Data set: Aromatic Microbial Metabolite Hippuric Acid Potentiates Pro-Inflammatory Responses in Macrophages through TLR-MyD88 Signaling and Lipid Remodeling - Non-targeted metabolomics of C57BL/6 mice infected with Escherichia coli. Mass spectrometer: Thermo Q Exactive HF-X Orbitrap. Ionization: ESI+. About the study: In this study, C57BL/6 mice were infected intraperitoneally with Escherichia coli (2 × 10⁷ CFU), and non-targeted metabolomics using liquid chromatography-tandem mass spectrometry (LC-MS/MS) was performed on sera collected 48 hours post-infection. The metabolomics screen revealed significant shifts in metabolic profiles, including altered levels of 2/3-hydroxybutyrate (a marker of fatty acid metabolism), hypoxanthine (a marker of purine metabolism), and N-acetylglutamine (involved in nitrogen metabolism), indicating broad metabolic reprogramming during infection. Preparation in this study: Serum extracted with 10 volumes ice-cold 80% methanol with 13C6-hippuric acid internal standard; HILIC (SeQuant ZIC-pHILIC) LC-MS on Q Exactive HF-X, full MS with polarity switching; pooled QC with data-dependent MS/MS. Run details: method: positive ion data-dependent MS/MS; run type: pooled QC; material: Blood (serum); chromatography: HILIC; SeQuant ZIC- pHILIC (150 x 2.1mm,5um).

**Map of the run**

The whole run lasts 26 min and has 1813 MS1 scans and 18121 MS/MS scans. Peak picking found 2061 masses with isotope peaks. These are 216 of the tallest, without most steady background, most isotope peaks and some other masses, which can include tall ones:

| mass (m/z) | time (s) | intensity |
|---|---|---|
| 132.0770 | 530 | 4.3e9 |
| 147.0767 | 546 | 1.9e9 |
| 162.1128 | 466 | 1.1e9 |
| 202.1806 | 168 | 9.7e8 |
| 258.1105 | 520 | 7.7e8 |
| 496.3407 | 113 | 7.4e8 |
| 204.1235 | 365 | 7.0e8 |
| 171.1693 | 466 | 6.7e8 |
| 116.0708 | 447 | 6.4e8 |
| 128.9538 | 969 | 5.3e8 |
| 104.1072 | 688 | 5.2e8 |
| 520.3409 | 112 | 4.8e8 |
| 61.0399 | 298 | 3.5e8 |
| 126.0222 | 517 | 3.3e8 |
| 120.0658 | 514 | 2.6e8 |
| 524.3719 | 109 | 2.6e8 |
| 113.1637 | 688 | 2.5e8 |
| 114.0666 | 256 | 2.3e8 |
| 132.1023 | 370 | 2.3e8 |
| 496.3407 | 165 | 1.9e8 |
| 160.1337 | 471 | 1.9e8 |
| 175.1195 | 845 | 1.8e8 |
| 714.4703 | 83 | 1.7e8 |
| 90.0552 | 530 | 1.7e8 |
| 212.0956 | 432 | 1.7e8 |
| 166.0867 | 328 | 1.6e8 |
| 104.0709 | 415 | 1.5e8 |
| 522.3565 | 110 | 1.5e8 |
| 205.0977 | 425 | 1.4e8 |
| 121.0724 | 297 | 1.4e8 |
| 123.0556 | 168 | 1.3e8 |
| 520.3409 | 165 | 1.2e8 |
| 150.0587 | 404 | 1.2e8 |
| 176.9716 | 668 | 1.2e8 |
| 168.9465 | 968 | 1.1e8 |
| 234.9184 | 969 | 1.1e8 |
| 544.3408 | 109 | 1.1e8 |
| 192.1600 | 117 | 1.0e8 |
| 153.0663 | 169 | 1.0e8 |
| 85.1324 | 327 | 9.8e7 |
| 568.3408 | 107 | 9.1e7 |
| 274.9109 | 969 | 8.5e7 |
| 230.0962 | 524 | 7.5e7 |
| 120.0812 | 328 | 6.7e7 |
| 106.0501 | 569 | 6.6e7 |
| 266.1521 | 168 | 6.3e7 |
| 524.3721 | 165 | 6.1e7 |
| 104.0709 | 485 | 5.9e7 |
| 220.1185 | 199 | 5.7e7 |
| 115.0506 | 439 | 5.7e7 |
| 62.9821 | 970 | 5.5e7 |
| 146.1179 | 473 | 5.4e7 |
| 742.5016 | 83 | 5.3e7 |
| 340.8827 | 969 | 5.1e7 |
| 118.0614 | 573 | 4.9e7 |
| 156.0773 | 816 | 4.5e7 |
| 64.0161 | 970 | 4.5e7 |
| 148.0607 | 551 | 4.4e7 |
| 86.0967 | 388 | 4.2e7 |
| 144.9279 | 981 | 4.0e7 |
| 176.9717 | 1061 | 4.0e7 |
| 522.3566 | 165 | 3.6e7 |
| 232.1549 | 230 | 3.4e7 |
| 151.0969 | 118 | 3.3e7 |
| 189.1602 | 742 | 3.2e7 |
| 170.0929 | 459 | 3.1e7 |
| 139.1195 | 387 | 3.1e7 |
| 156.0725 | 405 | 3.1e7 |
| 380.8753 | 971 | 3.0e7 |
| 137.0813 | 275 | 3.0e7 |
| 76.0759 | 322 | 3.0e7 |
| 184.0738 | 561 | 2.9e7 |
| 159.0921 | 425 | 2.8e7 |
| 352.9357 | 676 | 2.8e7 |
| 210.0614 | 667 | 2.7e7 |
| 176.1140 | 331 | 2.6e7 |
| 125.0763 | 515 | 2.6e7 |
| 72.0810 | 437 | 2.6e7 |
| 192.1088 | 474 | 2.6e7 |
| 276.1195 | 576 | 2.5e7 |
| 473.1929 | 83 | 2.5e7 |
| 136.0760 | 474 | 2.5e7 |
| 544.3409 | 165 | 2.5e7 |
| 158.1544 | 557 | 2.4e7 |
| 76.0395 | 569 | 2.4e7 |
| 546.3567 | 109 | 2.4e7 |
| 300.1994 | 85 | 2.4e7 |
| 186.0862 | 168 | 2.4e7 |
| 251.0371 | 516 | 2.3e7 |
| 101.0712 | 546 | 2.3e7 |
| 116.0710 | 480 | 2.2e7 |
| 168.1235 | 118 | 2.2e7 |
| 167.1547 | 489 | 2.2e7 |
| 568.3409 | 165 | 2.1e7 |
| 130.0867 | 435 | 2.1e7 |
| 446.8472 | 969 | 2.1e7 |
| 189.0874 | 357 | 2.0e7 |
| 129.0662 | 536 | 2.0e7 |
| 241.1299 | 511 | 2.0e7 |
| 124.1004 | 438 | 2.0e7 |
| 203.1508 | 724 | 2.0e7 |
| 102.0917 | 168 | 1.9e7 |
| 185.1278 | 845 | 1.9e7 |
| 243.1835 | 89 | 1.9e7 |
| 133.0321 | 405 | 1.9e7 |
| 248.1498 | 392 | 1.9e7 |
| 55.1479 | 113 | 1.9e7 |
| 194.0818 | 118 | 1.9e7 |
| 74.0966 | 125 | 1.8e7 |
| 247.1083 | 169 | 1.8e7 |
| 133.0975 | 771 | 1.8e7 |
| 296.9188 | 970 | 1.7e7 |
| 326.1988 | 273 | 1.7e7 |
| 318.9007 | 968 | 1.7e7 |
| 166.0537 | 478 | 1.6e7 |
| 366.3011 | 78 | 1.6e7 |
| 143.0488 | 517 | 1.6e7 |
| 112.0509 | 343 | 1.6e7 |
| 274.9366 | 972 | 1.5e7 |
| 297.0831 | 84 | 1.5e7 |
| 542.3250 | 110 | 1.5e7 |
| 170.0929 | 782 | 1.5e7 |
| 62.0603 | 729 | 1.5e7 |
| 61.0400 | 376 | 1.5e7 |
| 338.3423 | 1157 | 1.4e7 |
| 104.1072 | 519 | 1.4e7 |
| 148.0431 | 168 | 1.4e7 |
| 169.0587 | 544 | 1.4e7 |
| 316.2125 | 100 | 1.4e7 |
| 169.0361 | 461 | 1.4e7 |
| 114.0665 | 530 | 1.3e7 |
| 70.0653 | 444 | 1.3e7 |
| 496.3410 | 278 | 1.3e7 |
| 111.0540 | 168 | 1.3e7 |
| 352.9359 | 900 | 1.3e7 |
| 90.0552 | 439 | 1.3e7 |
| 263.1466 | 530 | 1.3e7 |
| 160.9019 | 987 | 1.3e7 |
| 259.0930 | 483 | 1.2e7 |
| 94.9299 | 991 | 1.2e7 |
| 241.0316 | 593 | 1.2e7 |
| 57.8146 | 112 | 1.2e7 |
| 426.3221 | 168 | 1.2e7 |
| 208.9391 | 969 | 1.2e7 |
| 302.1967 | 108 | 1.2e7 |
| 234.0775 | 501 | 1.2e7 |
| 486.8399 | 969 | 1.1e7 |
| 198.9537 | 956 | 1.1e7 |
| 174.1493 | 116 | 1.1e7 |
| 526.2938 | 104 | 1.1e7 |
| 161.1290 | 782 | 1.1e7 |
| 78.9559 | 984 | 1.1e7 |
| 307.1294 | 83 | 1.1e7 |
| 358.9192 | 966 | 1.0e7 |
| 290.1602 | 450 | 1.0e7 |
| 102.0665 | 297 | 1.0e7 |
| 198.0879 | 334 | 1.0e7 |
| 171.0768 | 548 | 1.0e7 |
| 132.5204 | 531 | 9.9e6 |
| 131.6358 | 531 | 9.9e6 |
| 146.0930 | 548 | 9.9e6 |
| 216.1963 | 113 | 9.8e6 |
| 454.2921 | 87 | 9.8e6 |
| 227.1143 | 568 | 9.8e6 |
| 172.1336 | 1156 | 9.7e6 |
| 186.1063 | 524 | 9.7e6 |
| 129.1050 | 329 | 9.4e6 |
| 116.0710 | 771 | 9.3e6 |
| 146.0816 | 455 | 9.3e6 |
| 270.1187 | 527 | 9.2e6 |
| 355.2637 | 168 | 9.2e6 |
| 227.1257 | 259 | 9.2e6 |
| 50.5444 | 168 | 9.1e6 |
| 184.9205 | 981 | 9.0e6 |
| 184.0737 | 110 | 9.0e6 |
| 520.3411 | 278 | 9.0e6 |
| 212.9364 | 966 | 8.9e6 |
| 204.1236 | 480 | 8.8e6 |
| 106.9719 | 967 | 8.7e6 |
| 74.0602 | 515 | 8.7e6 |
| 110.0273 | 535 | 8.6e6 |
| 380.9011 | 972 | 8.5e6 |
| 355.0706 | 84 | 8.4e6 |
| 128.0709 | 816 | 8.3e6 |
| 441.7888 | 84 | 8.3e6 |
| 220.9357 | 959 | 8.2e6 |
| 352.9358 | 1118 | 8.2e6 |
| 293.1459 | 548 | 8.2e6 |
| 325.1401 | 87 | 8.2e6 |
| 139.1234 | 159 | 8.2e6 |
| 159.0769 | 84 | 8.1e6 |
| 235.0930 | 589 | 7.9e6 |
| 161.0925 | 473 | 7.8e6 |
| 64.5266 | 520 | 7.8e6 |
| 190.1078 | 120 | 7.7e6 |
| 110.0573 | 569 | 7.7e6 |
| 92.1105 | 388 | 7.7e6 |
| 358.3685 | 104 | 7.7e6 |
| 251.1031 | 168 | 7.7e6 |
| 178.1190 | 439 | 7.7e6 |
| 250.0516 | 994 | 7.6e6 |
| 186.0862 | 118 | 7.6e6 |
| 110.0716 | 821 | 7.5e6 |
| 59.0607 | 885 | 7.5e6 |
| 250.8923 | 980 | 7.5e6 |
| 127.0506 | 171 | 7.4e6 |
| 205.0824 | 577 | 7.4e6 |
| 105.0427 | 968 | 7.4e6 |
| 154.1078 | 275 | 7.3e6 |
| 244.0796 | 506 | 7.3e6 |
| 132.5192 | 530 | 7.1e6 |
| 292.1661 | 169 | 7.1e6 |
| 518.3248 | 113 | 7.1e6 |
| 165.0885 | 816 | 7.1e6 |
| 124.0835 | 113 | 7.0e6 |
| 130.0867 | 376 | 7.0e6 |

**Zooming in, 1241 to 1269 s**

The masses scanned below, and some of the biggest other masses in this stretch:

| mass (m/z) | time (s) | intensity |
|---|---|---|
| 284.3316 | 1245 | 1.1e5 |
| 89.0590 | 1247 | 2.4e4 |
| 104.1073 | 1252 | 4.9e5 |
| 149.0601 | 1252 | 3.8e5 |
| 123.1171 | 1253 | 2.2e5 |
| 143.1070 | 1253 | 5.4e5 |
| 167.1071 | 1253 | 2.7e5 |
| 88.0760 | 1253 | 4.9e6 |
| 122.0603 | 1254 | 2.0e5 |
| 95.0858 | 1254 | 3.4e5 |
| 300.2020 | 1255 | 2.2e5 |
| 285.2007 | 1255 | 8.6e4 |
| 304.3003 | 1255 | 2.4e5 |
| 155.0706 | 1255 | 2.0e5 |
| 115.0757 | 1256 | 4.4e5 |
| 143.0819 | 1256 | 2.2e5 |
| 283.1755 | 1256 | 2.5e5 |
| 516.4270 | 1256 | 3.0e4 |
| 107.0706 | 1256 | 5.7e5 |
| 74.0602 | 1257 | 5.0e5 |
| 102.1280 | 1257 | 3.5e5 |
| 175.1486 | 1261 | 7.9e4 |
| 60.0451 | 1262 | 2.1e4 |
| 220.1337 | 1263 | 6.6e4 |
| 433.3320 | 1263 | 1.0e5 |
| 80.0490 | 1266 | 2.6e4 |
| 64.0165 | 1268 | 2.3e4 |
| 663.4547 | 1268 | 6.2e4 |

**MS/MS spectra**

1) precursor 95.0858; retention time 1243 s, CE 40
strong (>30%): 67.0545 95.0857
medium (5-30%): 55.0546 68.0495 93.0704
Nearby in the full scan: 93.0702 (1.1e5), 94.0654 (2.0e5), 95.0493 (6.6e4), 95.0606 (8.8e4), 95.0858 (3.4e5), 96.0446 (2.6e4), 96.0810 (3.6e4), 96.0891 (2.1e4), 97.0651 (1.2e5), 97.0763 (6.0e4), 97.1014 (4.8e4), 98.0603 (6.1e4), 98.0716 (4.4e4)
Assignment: Composition C7H11+; not identified further.
Annotated peaks: 55.0546 C4H7+ (C3H4 lost); 67.0545 C5H7+ (C2H4 lost); 95.0857 C7H11+ precursor

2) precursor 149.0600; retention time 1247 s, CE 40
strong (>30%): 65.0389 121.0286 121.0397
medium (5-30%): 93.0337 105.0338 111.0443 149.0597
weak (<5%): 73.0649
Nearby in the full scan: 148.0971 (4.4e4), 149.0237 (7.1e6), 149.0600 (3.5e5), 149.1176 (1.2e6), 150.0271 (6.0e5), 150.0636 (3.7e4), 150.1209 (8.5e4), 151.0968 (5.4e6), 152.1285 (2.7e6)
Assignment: Composition C9H9O2+; not identified further.
Annotated peaks: 65.0389 C5H5+ (C4H4O2 lost); 93.0337 C6H5O+ (C3H4O lost); 105.0338 C7H5O+ (C2H4O lost); 111.0443 C6H7O2+ (C3H2 lost); 121.0286 C7H5O2+ (C2H4 lost); 149.0597 C9H9O2+ precursor
Ranked candidates for C9H10O3 [M+H-H2O]+: Ethyl salicylate, CCOC(=O)c1ccccc1O (11%); 2-Ethoxybenzoic acid, CCOc1ccccc1C(=O)O (3%); none of these (86%)

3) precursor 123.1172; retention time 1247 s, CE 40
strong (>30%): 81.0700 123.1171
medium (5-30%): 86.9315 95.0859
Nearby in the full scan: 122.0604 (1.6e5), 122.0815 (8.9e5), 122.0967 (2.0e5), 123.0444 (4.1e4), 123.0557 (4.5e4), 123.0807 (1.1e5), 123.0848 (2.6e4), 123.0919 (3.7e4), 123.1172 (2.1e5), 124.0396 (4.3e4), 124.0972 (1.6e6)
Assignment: Composition C9H15+; not identified further.
Annotated peaks: 81.0700 C6H9+ (C3H6 lost); 95.0859 C7H11+ (C2H4 lost); 123.1171 C9H15+ precursor

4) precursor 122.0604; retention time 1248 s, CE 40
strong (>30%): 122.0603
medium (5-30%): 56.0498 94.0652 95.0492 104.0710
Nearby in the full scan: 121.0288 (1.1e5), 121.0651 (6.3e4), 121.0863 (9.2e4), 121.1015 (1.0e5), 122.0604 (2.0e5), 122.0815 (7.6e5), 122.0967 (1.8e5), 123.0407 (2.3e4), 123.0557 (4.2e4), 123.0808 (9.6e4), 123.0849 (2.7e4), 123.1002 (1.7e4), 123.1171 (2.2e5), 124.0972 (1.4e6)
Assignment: Ion C7H8NO+, likely [M+H]+ of C7H7NO; structure open. The spectrum may be mixed.
Annotated peaks: 56.0498 C3H6N+ (C4H2O lost); 94.0652 C6H8N+ (CO lost); 95.0492 C6H7O+ (HCN lost); 122.0603 C7H8NO+ precursor
Ranked candidates for C7H7NO [M+H]+: Benzamide, NC(=O)c1ccccc1 (15%); Formanilide, O=CNc1ccccc1 (5%); none of these (80%)

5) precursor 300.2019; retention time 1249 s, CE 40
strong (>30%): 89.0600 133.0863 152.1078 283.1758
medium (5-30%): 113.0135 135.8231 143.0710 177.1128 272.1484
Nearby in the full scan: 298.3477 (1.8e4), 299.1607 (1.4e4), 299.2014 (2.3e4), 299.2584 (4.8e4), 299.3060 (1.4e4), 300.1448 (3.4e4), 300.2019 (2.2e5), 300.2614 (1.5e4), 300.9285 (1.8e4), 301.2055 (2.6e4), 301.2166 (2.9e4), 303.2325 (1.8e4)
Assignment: Composition C12H30NO7+; not identified further.
Annotated peaks: 89.0600 C4H9O2+; 133.0863 C6H13O3+; 143.0710 C7H11O3+; 152.1078 C9H14NO+; 283.1758 C12H27O7+ (NH3 lost)

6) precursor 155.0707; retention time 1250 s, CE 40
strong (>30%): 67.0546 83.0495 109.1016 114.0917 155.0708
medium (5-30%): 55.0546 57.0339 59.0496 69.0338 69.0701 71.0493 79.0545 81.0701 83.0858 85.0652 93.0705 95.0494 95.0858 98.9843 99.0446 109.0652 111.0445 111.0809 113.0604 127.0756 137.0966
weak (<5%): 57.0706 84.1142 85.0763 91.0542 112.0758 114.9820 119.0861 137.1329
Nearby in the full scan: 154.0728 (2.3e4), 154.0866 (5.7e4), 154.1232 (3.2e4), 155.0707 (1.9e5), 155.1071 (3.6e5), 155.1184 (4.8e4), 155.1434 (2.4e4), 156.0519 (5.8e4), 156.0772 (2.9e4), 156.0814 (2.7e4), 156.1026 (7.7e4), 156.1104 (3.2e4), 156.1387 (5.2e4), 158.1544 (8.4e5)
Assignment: Composition C8H11O3+; not identified further. Possibly formed in the source.
Annotated peaks: 55.0546 C4H7+; 57.0339 C3H5O+ (C5H6O2 lost); 57.0706 C4H9+ (C4H2O3 lost); 59.0496 C3H7O+ (C5H4O2 lost); 67.0546 C5H7+ (C3H4O3 lost); 69.0338 C4H5O+ (C4H6O2 lost); 69.0701 C5H9+ (C3H2O3 lost); 71.0493 C4H7O+ (C4H4O2 lost); 79.0545 C6H7+ (C2H4O3 lost); 81.0701 C6H9+ (C2H2O3 lost); 83.0495 C5H7O+ (C3H4O2 lost); 83.0858 C6H11+ (C2O3 lost); 85.0652 C5H9O+ (C3H2O2 lost); 91.0542 C7H7+ (CH2O2 + H2O lost); 93.0705 C7H9+ (CH2O3 lost); 95.0494 C6H7O+ (C2H4O2 lost); 99.0446 C5H7O2+ (C3H4O lost); 109.0652 C7H9O+ (CH2O2 lost); 111.0445 C6H7O2+ (C2H4O lost); 111.0809 C7H11O+ (CO2 lost); 113.0604 C6H9O2+ (C2H2O lost); 127.0756 C7H11O2+ (CO lost); 155.0708 C8H11O3+ precursor

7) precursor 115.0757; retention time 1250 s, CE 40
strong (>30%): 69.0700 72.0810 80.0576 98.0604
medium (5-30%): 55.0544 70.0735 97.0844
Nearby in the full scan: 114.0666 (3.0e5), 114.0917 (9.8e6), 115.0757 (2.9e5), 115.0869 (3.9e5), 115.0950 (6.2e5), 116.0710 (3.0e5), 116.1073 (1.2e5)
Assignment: Ion C6H11O2+, likely [M+H]+ of C6H10O2; structure open. The spectrum may be mixed.

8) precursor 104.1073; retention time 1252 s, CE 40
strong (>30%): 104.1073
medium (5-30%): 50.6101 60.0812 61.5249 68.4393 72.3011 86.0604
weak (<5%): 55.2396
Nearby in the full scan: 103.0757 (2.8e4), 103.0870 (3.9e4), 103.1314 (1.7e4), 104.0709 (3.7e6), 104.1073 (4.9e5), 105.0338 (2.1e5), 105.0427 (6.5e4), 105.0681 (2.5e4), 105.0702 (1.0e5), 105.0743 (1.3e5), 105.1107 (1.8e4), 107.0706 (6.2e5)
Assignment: Likely Choline, C[N+](C)(C)CCO or a close isomer (C5H14NO, [M]+). The spectrum may be mixed.

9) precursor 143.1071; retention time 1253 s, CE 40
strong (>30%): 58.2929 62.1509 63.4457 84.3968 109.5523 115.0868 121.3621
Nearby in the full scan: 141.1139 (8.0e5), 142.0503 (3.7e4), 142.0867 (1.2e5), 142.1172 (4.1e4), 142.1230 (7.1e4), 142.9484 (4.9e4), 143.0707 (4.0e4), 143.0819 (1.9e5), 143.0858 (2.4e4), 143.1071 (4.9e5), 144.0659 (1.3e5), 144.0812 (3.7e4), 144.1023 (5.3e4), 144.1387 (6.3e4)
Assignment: Composition C8H15O2+; not identified further. This scan alone may not settle the call.

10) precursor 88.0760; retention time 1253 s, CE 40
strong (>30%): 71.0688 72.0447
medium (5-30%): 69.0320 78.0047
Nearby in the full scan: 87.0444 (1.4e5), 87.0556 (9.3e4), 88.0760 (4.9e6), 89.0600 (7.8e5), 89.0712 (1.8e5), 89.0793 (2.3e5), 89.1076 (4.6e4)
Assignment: Composition C4H10NO+; not identified further.
Annotated peaks: 72.0447 C3H6NO+ (CH4 lost)
Ranked candidates for C4H9NO [M+H]+: Dimethylacetamide, CC(=O)N(C)C (41%); Isobutyramide, CC(C)C(N)=O (17%); Butyramide, CCCC(N)=O (10%); none of these (32%)

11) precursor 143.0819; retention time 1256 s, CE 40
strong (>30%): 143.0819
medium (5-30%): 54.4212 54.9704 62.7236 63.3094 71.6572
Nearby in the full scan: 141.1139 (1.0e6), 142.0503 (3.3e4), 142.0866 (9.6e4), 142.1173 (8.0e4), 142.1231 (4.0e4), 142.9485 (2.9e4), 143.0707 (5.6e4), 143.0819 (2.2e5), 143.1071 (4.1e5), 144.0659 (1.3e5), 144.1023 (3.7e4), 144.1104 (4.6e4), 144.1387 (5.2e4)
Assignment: Best ion formula, uncertain: C6H11N2O2+. This scan alone may not settle the call. The spectrum may be mixed.

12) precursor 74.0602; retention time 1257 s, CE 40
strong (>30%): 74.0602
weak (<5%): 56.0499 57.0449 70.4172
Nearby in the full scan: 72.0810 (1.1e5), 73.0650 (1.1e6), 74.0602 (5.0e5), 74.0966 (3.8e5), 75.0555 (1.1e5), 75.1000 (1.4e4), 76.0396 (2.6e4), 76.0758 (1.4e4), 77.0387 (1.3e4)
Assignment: Ion C3H8NO+, likely [M+H]+ of C3H7NO; structure open.
Annotated peaks: 56.0499 C3H6N+ (H2O lost); 74.0602 C3H8NO+ precursor
Ranked candidates for C3H7NO [M+H]+: N-Methylacetamide, CNC(C)=O (14%); Dimethylformamide, CN(C)C=O (8%); Oxazolidine, C1COCN1 (5%); Acetone oxime, CC(C)=NO (5%); Propanamide, CCC(N)=O (4%); none of these (64%)

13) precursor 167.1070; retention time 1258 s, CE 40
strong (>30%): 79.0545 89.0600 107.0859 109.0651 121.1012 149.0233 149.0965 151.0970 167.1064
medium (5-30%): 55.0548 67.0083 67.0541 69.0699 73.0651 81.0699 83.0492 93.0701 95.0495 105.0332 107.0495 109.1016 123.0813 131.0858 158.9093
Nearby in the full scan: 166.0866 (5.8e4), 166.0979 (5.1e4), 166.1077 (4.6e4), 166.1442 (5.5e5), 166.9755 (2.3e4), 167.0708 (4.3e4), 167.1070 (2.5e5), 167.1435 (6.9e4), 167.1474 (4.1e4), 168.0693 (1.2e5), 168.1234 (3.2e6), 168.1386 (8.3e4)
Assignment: Ion C10H15O2+, likely [M+H]+ of C10H14O2; structure open.
Annotated peaks: 55.0548 C4H7+; 67.0541 C5H7+; 69.0699 C5H9+ (C5H6O2 lost); 73.0651 C4H9O+ (C6H6O lost); 79.0545 C6H7+ (C4H8O2 lost); 81.0699 C6H9+ (C4H6O2 lost); 83.0492 C5H7O+ (C5H8O lost); 93.0701 C7H9+ (C3H6O2 lost); 95.0495 C6H7O+ (C4H8O lost); 105.0332 C7H5O+; 107.0495 C7H7O+ (C3H8O lost); 107.0859 C8H11+ (C2H4O2 lost); 109.0651 C7H9O+ (C3H6O lost); 109.1016 C8H13+ (C2H2O2 lost); 121.1012 C9H13+ (CH2O2 lost); 123.0813 C8H11O+ (C2H4O lost); 131.0858 C10H11+ (2 H2O lost); 149.0965 C10H13O+ (H2O lost); 167.1064 C10H15O2+ precursor

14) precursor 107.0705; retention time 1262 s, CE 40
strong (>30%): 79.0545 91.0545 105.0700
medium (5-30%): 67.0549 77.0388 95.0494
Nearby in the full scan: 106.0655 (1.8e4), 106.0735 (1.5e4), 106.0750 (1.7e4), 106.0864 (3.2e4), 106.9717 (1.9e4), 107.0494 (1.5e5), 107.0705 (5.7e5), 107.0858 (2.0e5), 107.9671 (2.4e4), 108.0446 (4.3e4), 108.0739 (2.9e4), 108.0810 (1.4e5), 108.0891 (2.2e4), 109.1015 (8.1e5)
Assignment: Best ion formula, uncertain: C4H11O3+. This scan alone may not settle the call. Much of the strong signal is not assigned to this ion.

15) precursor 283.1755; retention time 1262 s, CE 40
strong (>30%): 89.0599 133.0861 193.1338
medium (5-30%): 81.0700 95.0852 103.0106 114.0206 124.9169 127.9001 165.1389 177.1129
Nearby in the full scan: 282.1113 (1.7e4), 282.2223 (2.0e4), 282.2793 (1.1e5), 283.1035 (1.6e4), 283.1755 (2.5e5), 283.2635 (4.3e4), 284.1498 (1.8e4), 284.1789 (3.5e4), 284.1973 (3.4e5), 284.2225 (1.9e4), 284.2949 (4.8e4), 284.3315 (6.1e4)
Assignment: Likely Hexaethylene glycol, OCCOCCOCCOCCOCCOCCO or a close isomer (C12H26O7, [M+H]+). Likely class: Organooxygen compounds.
Annotated peaks: 81.0700 C6H9+; 89.0599 C4H9O2+; 95.0852 C7H11+; 133.0861 C6H13O3+; 177.1129 C8H17O4+
Ranked candidates for C12H26O7 [M+H]+: Hexaethylene glycol, OCCOCCOCCOCCOCCOCCO (45%); none of these (55%)

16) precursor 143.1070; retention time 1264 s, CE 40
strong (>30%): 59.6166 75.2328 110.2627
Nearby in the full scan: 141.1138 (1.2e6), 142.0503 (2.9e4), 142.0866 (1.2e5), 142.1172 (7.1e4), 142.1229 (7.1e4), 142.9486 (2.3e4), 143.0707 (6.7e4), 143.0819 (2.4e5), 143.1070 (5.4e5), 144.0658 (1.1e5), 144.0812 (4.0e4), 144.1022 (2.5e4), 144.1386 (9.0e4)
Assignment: Composition C8H15O2+; not identified further. This scan alone may not settle the call.

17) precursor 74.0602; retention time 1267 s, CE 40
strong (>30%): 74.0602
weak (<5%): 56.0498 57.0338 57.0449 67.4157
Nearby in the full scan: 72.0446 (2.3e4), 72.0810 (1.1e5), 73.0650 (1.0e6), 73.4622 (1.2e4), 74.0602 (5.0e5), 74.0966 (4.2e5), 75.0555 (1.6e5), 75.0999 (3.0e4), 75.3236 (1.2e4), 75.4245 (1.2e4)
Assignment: Ion C3H8NO+, likely [M+H]+ of C3H7NO; structure open.
Annotated peaks: 56.0498 C3H6N+ (H2O lost); 57.0338 C3H5O+ (NH3 lost); 74.0602 C3H8NO+ precursor
Ranked candidates for C3H7NO [M+H]+: Aminoacetone, CC(=O)CN (31%); none of these (69%)

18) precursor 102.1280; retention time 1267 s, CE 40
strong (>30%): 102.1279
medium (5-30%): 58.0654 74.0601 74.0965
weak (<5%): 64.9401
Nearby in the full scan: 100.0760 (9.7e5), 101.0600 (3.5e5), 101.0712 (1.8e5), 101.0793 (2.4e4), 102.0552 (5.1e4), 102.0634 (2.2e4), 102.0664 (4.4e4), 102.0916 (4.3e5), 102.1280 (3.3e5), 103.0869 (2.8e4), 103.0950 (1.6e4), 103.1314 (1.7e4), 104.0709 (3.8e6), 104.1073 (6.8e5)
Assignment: Ion C6H16N+, likely [M+H]+ of C6H15N; structure open. The spectrum may be mixed.

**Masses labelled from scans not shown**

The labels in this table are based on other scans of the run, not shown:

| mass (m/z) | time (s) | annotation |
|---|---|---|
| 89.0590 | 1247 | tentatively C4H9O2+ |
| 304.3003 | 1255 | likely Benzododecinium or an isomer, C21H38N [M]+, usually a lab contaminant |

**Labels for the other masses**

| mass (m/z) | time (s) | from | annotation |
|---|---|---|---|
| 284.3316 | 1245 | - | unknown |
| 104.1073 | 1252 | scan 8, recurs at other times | likely Choline or an isomer, C5H14NO [M]+ (the spectrum may be mixed) (perhaps background, or a peak's tail) |
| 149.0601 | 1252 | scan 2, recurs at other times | C9H9O2+ (perhaps background, or a peak's tail) |
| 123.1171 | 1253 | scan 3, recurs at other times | C9H15+ (perhaps background, or a peak's tail) |
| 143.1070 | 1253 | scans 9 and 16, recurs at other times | probably C8H15O2+ (perhaps background, or a peak's tail) |
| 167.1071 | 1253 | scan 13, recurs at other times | probably C10H14O2 [M+H]+ (perhaps background, or a peak's tail) |
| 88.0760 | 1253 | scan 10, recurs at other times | C4H10NO+ (perhaps background, or a peak's tail) |
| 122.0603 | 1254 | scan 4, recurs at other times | probably C7H7NO [M+H]+ (the spectrum may be mixed) (perhaps background, or a peak's tail) |
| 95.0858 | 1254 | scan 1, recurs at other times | C7H11+ (perhaps background, or a peak's tail) |
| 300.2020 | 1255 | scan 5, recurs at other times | C12H30NO7+ (perhaps background, or a peak's tail) |
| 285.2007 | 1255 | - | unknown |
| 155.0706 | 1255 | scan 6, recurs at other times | C8H11O3+ (perhaps background, or a peak's tail) |
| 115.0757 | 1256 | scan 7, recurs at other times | probably C6H10O2 [M+H]+ (the spectrum may be mixed) (perhaps background, or a peak's tail) |
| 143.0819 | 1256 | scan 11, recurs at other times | tentatively C6H11N2O2+ (the spectrum may be mixed) (perhaps background, or a peak's tail) |
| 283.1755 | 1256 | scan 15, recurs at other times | likely Hexaethylene glycol or an isomer, C12H26O7 [M+H]+, usually a lab contaminant (perhaps background, or a peak's tail) |
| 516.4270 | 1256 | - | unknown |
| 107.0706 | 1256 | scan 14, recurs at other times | tentatively C4H11O3+ (the spectrum may be mixed) (perhaps background, or a peak's tail) |
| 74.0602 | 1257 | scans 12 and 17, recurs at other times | probably C3H7NO [M+H]+ (perhaps background, or a peak's tail) |
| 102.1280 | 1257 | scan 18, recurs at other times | probably C6H15N [M+H]+ (the spectrum may be mixed) (perhaps background, or a peak's tail) |
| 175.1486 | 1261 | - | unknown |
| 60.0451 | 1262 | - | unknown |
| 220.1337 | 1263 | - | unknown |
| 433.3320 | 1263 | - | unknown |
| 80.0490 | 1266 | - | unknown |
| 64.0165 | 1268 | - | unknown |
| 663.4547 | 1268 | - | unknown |